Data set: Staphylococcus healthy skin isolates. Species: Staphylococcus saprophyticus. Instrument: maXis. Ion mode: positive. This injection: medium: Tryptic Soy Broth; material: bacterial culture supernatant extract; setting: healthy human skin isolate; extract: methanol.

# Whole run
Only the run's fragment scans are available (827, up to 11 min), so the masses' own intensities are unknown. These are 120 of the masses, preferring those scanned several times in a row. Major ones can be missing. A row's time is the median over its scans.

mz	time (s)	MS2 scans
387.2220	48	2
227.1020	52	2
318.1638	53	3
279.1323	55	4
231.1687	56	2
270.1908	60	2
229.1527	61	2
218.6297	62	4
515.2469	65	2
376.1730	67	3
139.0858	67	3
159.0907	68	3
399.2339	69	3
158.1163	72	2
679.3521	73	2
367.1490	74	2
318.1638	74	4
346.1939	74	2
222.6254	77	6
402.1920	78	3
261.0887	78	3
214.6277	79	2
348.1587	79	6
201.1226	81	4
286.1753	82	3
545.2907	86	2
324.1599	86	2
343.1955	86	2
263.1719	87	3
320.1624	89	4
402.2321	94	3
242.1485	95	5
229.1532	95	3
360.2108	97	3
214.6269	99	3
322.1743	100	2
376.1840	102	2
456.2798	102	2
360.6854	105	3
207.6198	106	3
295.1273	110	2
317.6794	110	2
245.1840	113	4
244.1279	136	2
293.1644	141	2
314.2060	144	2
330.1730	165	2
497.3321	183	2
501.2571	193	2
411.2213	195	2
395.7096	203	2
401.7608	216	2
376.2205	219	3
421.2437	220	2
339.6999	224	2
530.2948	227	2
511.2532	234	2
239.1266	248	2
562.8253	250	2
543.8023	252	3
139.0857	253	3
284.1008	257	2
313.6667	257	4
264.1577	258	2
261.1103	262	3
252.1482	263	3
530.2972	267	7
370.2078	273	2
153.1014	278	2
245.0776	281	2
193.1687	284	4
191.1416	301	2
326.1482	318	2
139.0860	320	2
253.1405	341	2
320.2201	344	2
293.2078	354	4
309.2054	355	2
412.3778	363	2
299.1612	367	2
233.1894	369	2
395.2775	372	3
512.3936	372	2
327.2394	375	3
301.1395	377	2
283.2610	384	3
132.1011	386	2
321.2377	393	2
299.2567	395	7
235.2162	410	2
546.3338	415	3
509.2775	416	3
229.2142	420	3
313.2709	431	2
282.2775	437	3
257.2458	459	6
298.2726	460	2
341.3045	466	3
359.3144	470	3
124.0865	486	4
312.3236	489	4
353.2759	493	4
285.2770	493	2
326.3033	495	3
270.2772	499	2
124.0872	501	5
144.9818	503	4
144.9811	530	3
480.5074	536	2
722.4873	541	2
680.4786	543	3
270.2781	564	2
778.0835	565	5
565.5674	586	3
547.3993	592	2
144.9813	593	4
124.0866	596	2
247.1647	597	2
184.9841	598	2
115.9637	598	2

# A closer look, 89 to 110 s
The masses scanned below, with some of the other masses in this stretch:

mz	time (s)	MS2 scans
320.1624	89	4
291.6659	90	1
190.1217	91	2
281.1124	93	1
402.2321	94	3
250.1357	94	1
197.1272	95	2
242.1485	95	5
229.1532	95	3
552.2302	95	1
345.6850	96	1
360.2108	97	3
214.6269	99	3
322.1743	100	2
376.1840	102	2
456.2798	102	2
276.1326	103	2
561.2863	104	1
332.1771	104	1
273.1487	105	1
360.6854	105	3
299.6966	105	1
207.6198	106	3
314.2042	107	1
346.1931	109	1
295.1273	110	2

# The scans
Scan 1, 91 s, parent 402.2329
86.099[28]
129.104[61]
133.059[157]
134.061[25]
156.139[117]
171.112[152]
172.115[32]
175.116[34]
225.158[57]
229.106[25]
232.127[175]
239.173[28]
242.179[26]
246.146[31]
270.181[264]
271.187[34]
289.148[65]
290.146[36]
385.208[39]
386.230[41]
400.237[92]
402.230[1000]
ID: C17H32N5O6+; most likely C17H31N5O6 as [M+H]+. No structure assigned. Estimated probability 0.95.
Assigned peaks: 156.139 = C9H18NO+ | 171.112 = C8H15N2O2+ | 229.106 = C11H17O5+ | 232.127 = C9H18N3O4+ | 270.181 = C13H24N3O3+ | 289.148 = C11H21N4O5+ | 385.208 = C17H29N4O6+ (NH3 lost) | 402.230 = C17H32N5O6+ (precursor)

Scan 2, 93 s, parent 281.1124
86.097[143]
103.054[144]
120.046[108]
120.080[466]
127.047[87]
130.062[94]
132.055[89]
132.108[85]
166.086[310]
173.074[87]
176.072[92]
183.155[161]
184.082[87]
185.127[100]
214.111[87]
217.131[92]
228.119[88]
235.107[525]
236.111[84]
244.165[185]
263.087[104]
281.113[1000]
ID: Tentatively Asp-Phe, NC(CC(=O)O)C(=O)NC(Cc1ccccc1)C(=O)O or a related isomer (C13H16N2O5, [M+H]+).

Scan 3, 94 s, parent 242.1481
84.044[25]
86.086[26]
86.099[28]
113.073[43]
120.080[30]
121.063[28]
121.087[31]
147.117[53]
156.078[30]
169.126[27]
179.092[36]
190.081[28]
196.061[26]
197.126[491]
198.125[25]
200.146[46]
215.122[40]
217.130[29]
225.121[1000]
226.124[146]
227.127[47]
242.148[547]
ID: Tentatively CC(C)CC1NC(=O)C(CCC(N)=O)NC1=O or a related isomer (C11H19N3O3, [M+H]+). Estimated probability 0.69.
Assigned peaks: 197.126 = C10H17N2O2+ (CH3NO lost) | 225.121 = C11H17N2O3+ (NH3 lost) | 242.148 = C11H20N3O3+ (precursor)

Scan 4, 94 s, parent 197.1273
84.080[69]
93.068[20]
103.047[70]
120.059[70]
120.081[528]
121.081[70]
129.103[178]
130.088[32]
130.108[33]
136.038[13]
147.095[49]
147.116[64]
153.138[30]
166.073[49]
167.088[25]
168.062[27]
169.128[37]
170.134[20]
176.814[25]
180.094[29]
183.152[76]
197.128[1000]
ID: Ion formula C10H17N2O2+; adduct and structure open. A better scan would help confirm this. Estimated probability 0.90.
Assigned peaks: 84.080 = C5H10N+ | 120.081 = C8H10N+ (C2H7NO2 lost) | 129.103 = C6H13N2O+ (C4H4O lost) | 153.138 = C9H17N2+ (CO2 lost) | 197.128 = C10H17N2O2+ (precursor)
Candidates for C10H16N2O2 [M+H]+, with the chance of each: 0.13 N-(2-oxoazepan-3-yl)but-2-enamide, CC=CC(=O)NC1CCCCNC1=O | 0.87 other

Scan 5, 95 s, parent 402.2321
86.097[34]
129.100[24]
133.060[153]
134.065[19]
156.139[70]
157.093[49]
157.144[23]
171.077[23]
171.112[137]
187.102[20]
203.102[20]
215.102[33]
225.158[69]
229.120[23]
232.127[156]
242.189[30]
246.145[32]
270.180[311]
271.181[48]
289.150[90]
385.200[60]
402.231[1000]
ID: C17H32N5O6+; most likely C17H31N5O6 as [M+H]+. No structure assigned. Estimated probability 0.94.
Assigned peaks: 86.097 = C5H12N+ | 133.060 = C4H9N2O3+ | 156.139 = C9H18NO+ | 171.077 = C7H11N2O3+ | 171.112 = C8H15N2O2+ | 203.102 = C8H15N2O4+ | 215.102 = C9H15N2O4+ | 232.127 = C9H18N3O4+ | 242.189 = C12H24N3O2+ | 246.145 = C10H20N3O4+ | 289.150 = C11H21N4O5+ | 402.231 = C17H32N5O6+ (precursor)
Candidates for C17H31N5O6 [M+H]+, with the chance of each: 0.07 CCC(C)C(N)C(=O)NCC(=O)NC(C(=O)NC(CC(N)=O)C(=O)O)C(C)C (in silico) | 0.05 CC(C)CC(N)C(=O)NCC(=O)NC(C(=O)NC(CC(N)=O)C(=O)O)C(C)C (in silico) | 0.88 other

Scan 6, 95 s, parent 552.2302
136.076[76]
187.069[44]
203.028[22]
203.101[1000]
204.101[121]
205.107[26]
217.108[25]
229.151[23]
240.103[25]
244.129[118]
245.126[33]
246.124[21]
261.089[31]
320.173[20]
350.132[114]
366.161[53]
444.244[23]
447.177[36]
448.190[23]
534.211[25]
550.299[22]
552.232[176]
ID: C24H34N5O10+; most likely C24H33N5O10 as [M+H]+. No structure assigned. Estimated probability 0.90. Likely class: Polypeptides. A better scan would help confirm this.
Assigned peaks: 136.076 = C8H10NO+ | 203.101 = C8H15N2O4+ | 204.101 = C12H14NO2+ | 244.129 = C10H18N3O4+ | 366.161 = C12H24N5O8+ | 552.232 = C24H34N5O10+ (precursor)
Candidates for C24H33N5O10 [M+H]+, with the chance of each: 0.49 CC(NC(=O)C(N)CC(=O)O)C(=O)NC(Cc1ccc(O)cc1)C(=O)N1CCCC1C(=O)NC(CO)C(=O)O | 0.51 other

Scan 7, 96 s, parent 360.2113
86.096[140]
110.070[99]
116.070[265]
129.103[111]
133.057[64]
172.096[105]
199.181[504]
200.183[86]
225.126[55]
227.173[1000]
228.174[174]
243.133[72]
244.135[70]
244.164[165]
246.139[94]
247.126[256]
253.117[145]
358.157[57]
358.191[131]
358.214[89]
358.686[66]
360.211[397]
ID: C16H30N3O6+; most likely C16H29N3O6 as [M+H]+. No structure assigned. Estimated probability 0.93.
Assigned peaks: 86.096 = C5H12N+ | 110.070 = C5H8N3+ | 116.070 = C5H10NO2+ | 129.103 = C6H13N2O+ | 172.096 = C8H14NO3+ | 199.181 = C11H23N2O+ | 227.173 = C12H23N2O2+ | 243.133 = C11H19N2O4+ | 244.135 = C15H18NO2+ | 244.164 = C11H22N3O3+ | 247.126 = C10H19N2O5+ | 360.211 = C16H30N3O6+ (precursor)
Candidates for C16H29N3O6 [M+H]+, with the chance of each: 0.11 Leu-Leu-Asp, CC(C)CC(N)C(=O)NC(CC(C)C)C(=O)NC(CC(=O)O)C(=O)O | 0.10 Ile-Ile-Asp, CCC(C)C(N)C(=O)NC(C(=O)NC(CC(=O)O)C(=O)O)C(C)CC | 0.10 Leu-Ile-Asp, CCC(C)C(NC(=O)C(N)CC(C)C)C(=O)NC(CC(=O)O)C(=O)O | 0.10 Ile-Leu-Asp, CCC(C)C(N)C(=O)NC(CC(C)C)C(=O)NC(CC(=O)O)C(=O)O | 0.59 other

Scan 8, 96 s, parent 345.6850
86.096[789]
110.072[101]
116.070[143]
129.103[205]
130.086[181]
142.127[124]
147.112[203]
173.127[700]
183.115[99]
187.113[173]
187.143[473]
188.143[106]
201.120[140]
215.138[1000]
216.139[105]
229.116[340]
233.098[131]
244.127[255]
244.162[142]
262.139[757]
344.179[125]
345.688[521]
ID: Low-mass fragments fit 116.070 C5H10NO2+, 86.096 C5H12N+. Often a marker: 86.096 (leucine or isoleucine immonium); isomers are possible.

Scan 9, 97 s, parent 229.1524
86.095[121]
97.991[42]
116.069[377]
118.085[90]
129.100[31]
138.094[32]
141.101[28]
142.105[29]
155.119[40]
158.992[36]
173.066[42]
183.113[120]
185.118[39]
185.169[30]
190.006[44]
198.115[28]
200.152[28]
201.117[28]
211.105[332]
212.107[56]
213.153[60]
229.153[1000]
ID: Best ion formula, uncertain: C11H21N2O3+. Estimated probability 0.69.
Assigned peaks: 86.095 = C5H12N+ | 116.069 = C5H10NO2+ | 118.085 = C5H12NO2+ | 141.101 = C7H13N2O+ (C4H8O2 lost) | 155.119 = C8H15N2O+ (C3H6O2 lost) | 183.113 = C9H15N2O2+ (C2H6O lost) | 229.153 = C11H21N2O3+ (precursor)
Candidates for C11H20N2O3 [M+H]+, with the chance of each: 0.12 H-Ile-Pro-OH, CCC(C)C(N)C(=O)N1CCCC1C(=O)O | 0.11 Leucylproline, CC(C)CC(N)C(=O)N1CCCC1C(=O)O | 0.77 other

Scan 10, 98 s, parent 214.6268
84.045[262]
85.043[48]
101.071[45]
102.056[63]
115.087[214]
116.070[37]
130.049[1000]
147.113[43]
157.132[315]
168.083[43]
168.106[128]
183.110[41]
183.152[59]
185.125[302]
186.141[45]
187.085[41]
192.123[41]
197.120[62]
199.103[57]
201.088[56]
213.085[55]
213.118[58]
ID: Unassigned.

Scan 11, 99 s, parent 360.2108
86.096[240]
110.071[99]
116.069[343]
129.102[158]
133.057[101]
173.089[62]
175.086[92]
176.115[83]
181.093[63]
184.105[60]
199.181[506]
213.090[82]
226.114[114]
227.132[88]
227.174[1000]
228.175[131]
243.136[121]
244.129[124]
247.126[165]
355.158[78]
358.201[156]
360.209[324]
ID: C16H30N3O6+; most likely C16H29N3O6 as [M+H]+. No structure assigned. Estimated probability 0.94.
Assigned peaks: 86.096 = C5H12N+ | 110.071 = C5H8N3+ | 116.069 = C5H10NO2+ | 129.102 = C6H13N2O+ | 175.086 = C10H11N2O+ | 199.181 = C11H23N2O+ | 213.090 = C14H13O2+ | 227.174 = C12H23N2O2+ | 244.129 = C10H18N3O4+ | 247.126 = C10H19N2O5+ | 360.209 = C16H30N3O6+ (precursor)
Candidates for C16H29N3O6 [M+H]+, with the chance of each: 0.11 Leu-Leu-Asp, CC(C)CC(N)C(=O)NC(CC(C)C)C(=O)NC(CC(=O)O)C(=O)O | 0.10 Ile-Ile-Asp, CCC(C)C(N)C(=O)NC(C(=O)NC(CC(=O)O)C(=O)O)C(C)CC | 0.10 Leu-Ile-Asp, CCC(C)C(NC(=O)C(N)CC(C)C)C(=O)NC(CC(=O)O)C(=O)O | 0.10 Ile-Leu-Asp, CCC(C)C(N)C(=O)NC(CC(C)C)C(=O)NC(CC(=O)O)C(=O)O | 0.59 other

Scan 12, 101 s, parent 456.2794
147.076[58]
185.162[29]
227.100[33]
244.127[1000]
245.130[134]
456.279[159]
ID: Best ion formula, uncertain: C21H38N5O6+. Estimated probability 0.81.
Assigned peaks: 147.076 = C5H11N2O3+ | 456.279 = C21H38N5O6+ (precursor)

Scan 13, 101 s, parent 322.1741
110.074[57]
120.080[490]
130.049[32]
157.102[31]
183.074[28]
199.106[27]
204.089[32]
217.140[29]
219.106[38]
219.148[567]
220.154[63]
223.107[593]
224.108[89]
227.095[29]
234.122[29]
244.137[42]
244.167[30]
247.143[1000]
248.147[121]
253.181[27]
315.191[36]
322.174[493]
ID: Likely Val-Phe-Gly, CC(C)C(N)C(=O)NC(Cc1ccccc1)C(=O)NCC(=O)O or a close isomer (C16H23N3O4, [M+H]+). Estimated probability 0.75.
Assigned peaks: 120.080 = C8H10N+ | 219.148 = C13H19N2O+ | 223.107 = C11H15N2O3+ (C5H9NO lost) | 247.143 = C14H19N2O2+ (C2H5NO2 lost) | 322.174 = C16H24N3O4+ (precursor)

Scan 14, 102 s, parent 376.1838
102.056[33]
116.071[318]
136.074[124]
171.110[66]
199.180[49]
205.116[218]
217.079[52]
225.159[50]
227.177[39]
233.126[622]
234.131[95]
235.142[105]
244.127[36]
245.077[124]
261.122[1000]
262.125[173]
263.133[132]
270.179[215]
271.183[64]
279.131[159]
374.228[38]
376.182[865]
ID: Tentatively Pro-Tyr-Pro, O=C(NC(Cc1ccc(O)cc1)C(=O)N1CCCC1C(=O)O)C1CCCN1 or a related isomer (C19H25N3O5, [M+H]+). Estimated probability 0.69.
Assigned peaks: 116.071 = C5H10NO2+ | 136.074 = C8H10NO+ | 205.116 = C8H17N2O4+ | 225.159 = C12H21N2O2+ | 233.126 = C13H17N2O2+ | 235.142 = C13H19N2O2+ | 261.122 = C14H17N2O3+ | 279.131 = C14H19N2O4+ (C5H7NO lost) | 376.182 = C19H26N3O5+ (precursor)

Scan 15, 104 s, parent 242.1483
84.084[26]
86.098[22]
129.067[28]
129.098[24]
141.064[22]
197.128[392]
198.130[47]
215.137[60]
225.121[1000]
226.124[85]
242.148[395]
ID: Likely CC(C)CC1NC(=O)C(CCC(N)=O)NC1=O or a close isomer (C11H19N3O3, [M+H]+). Estimated probability 0.71.
Assigned peaks: 197.128 = C10H17N2O2+ (CH3NO lost) | 215.137 = C10H19N2O3+ (HCN lost) | 225.121 = C11H17N2O3+ (NH3 lost) | 242.148 = C11H20N3O3+ (precursor)

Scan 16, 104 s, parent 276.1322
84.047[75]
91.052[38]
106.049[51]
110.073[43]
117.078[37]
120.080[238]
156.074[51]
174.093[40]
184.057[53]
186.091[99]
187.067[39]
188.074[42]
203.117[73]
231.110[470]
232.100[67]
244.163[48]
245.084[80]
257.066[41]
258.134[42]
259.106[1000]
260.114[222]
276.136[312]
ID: Tentatively Cyclo(S-Phe-S-Gln), NC(=O)CCC1NC(=O)C(Cc2ccccc2)NC1=O or a related isomer (C14H17N3O3, [M+H]+). Estimated probability 0.59.
Assigned peaks: 106.049 = C3H8NO3+ | 120.080 = C8H10N+ | 174.093 = C11H12NO+ | 186.091 = C12H12NO+ (C2H6N2O2 lost) | 203.117 = C12H15N2O+ (C2H3NO2 lost) | 259.106 = C14H15N2O3+ (NH3 lost) | 276.136 = C14H18N3O3+ (precursor)

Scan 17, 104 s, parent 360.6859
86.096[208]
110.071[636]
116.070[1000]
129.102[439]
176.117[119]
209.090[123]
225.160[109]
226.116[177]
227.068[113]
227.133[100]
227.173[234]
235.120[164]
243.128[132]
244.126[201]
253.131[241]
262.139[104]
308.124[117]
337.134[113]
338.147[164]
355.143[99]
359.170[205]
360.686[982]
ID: Low-mass fragments fit 116.070 C5H10NO2+, 86.096 C5H12N+. Often a marker: 86.096 (leucine or isoleucine immonium); isomers are possible.

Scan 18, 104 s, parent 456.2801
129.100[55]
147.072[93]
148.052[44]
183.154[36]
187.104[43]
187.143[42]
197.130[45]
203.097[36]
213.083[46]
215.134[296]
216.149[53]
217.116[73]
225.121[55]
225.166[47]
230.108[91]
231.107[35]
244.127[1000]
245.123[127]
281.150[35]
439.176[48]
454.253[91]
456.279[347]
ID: Best ion formula, uncertain: C21H38N5O6+. A better scan would help confirm this. Estimated probability 0.80.
Assigned peaks: 187.143 = C9H19N2O2+ | 197.130 = C10H17N2O2+ | 213.083 = C4H13N4O6+ | 216.149 = C13H18N3+ | 225.166 = C17H21+ | 245.123 = C9H17N4O4+ | 456.279 = C21H38N5O6+ (precursor)

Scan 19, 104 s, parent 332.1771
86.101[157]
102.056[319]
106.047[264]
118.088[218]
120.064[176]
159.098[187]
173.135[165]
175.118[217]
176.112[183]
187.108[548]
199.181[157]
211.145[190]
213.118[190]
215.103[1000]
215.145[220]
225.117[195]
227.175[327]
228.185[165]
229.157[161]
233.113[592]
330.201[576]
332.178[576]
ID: Low-mass fragments fit 120.064 C4H10NO3+, 118.088 C5H12NO2+, 102.056 C4H8NO2+.

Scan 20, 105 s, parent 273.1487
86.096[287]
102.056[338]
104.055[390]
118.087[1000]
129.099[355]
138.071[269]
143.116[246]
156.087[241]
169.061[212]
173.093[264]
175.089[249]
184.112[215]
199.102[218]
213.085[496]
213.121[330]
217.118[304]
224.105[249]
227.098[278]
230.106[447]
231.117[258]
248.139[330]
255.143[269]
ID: Low-mass fragments fit 86.096 C5H12N+. Often a marker: 86.096 (leucine or isoleucine immonium); isomers are possible.

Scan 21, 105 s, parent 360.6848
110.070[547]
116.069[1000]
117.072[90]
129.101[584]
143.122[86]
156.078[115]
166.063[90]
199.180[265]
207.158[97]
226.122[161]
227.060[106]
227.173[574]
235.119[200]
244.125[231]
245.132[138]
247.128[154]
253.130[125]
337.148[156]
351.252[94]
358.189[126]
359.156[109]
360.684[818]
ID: Low-mass fragments fit 116.069 C5H10NO2+.

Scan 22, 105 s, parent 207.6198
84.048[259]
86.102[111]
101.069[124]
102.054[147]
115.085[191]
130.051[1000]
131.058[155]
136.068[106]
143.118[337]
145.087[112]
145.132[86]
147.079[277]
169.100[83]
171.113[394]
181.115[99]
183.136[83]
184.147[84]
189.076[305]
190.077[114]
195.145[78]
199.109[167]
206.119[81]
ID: No annotation.

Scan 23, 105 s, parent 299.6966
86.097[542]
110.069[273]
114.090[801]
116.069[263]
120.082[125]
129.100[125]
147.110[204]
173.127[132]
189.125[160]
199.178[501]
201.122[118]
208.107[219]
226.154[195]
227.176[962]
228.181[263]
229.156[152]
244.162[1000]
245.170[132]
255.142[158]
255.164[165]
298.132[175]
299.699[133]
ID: Low-mass fragments fit 86.097 C5H12N+. Often a marker: 86.097 (leucine or isoleucine immonium); isomers are possible.

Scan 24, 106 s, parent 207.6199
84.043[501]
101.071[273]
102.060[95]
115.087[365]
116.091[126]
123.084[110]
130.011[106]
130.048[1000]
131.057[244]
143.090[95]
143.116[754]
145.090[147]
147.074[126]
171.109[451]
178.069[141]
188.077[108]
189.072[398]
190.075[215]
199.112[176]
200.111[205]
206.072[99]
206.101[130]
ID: No confident match or formula.

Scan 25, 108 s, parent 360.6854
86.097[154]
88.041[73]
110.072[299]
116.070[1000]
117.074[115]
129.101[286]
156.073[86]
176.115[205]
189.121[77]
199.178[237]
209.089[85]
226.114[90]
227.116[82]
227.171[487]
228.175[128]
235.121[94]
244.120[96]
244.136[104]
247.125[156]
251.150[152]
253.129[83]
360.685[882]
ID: Low-mass fragments fit 116.070 C5H10NO2+, 88.041 C3H6NO2+, 86.097 C5H12N+. Often a marker: 86.097 (leucine or isoleucine immonium); isomers are possible.

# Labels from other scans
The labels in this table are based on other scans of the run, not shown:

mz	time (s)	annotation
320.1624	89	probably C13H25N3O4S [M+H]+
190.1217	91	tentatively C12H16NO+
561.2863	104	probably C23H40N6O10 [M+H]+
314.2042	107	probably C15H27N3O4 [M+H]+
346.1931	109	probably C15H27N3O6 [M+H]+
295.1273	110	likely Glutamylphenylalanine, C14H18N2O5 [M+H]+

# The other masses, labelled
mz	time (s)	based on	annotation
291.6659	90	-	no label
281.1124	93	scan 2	tentatively Asp-Phe or an isomer, C13H16N2O5 [M+H]+
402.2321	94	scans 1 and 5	probably C17H31N5O6 [M+H]+
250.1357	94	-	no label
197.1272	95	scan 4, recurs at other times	probably C10H17N2O2+ (perhaps background, or a peak's tail)
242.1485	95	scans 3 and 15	likely CC(C)CC1NC(=O)C(CCC(N)=O)NC1=O or an isomer, C11H19N3O3 [M+H]+
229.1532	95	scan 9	tentatively C11H21N2O3+
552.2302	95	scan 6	probably C24H33N5O10 [M+H]+
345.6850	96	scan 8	no label
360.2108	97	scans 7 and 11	probably C16H29N3O6 [M+H]+
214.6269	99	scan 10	no label
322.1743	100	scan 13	likely Val-Phe-Gly or an isomer, C16H23N3O4 [M+H]+
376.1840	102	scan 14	tentatively Pro-Tyr-Pro or an isomer, C19H25N3O5 [M+H]+
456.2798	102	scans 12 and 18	tentatively C21H38N5O6+
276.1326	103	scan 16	tentatively Cyclo(S-Phe-S-Gln) or an isomer, C14H17N3O3 [M+H]+
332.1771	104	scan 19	no label
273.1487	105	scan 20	no label
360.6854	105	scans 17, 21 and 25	no label
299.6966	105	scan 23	no label
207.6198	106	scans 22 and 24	no label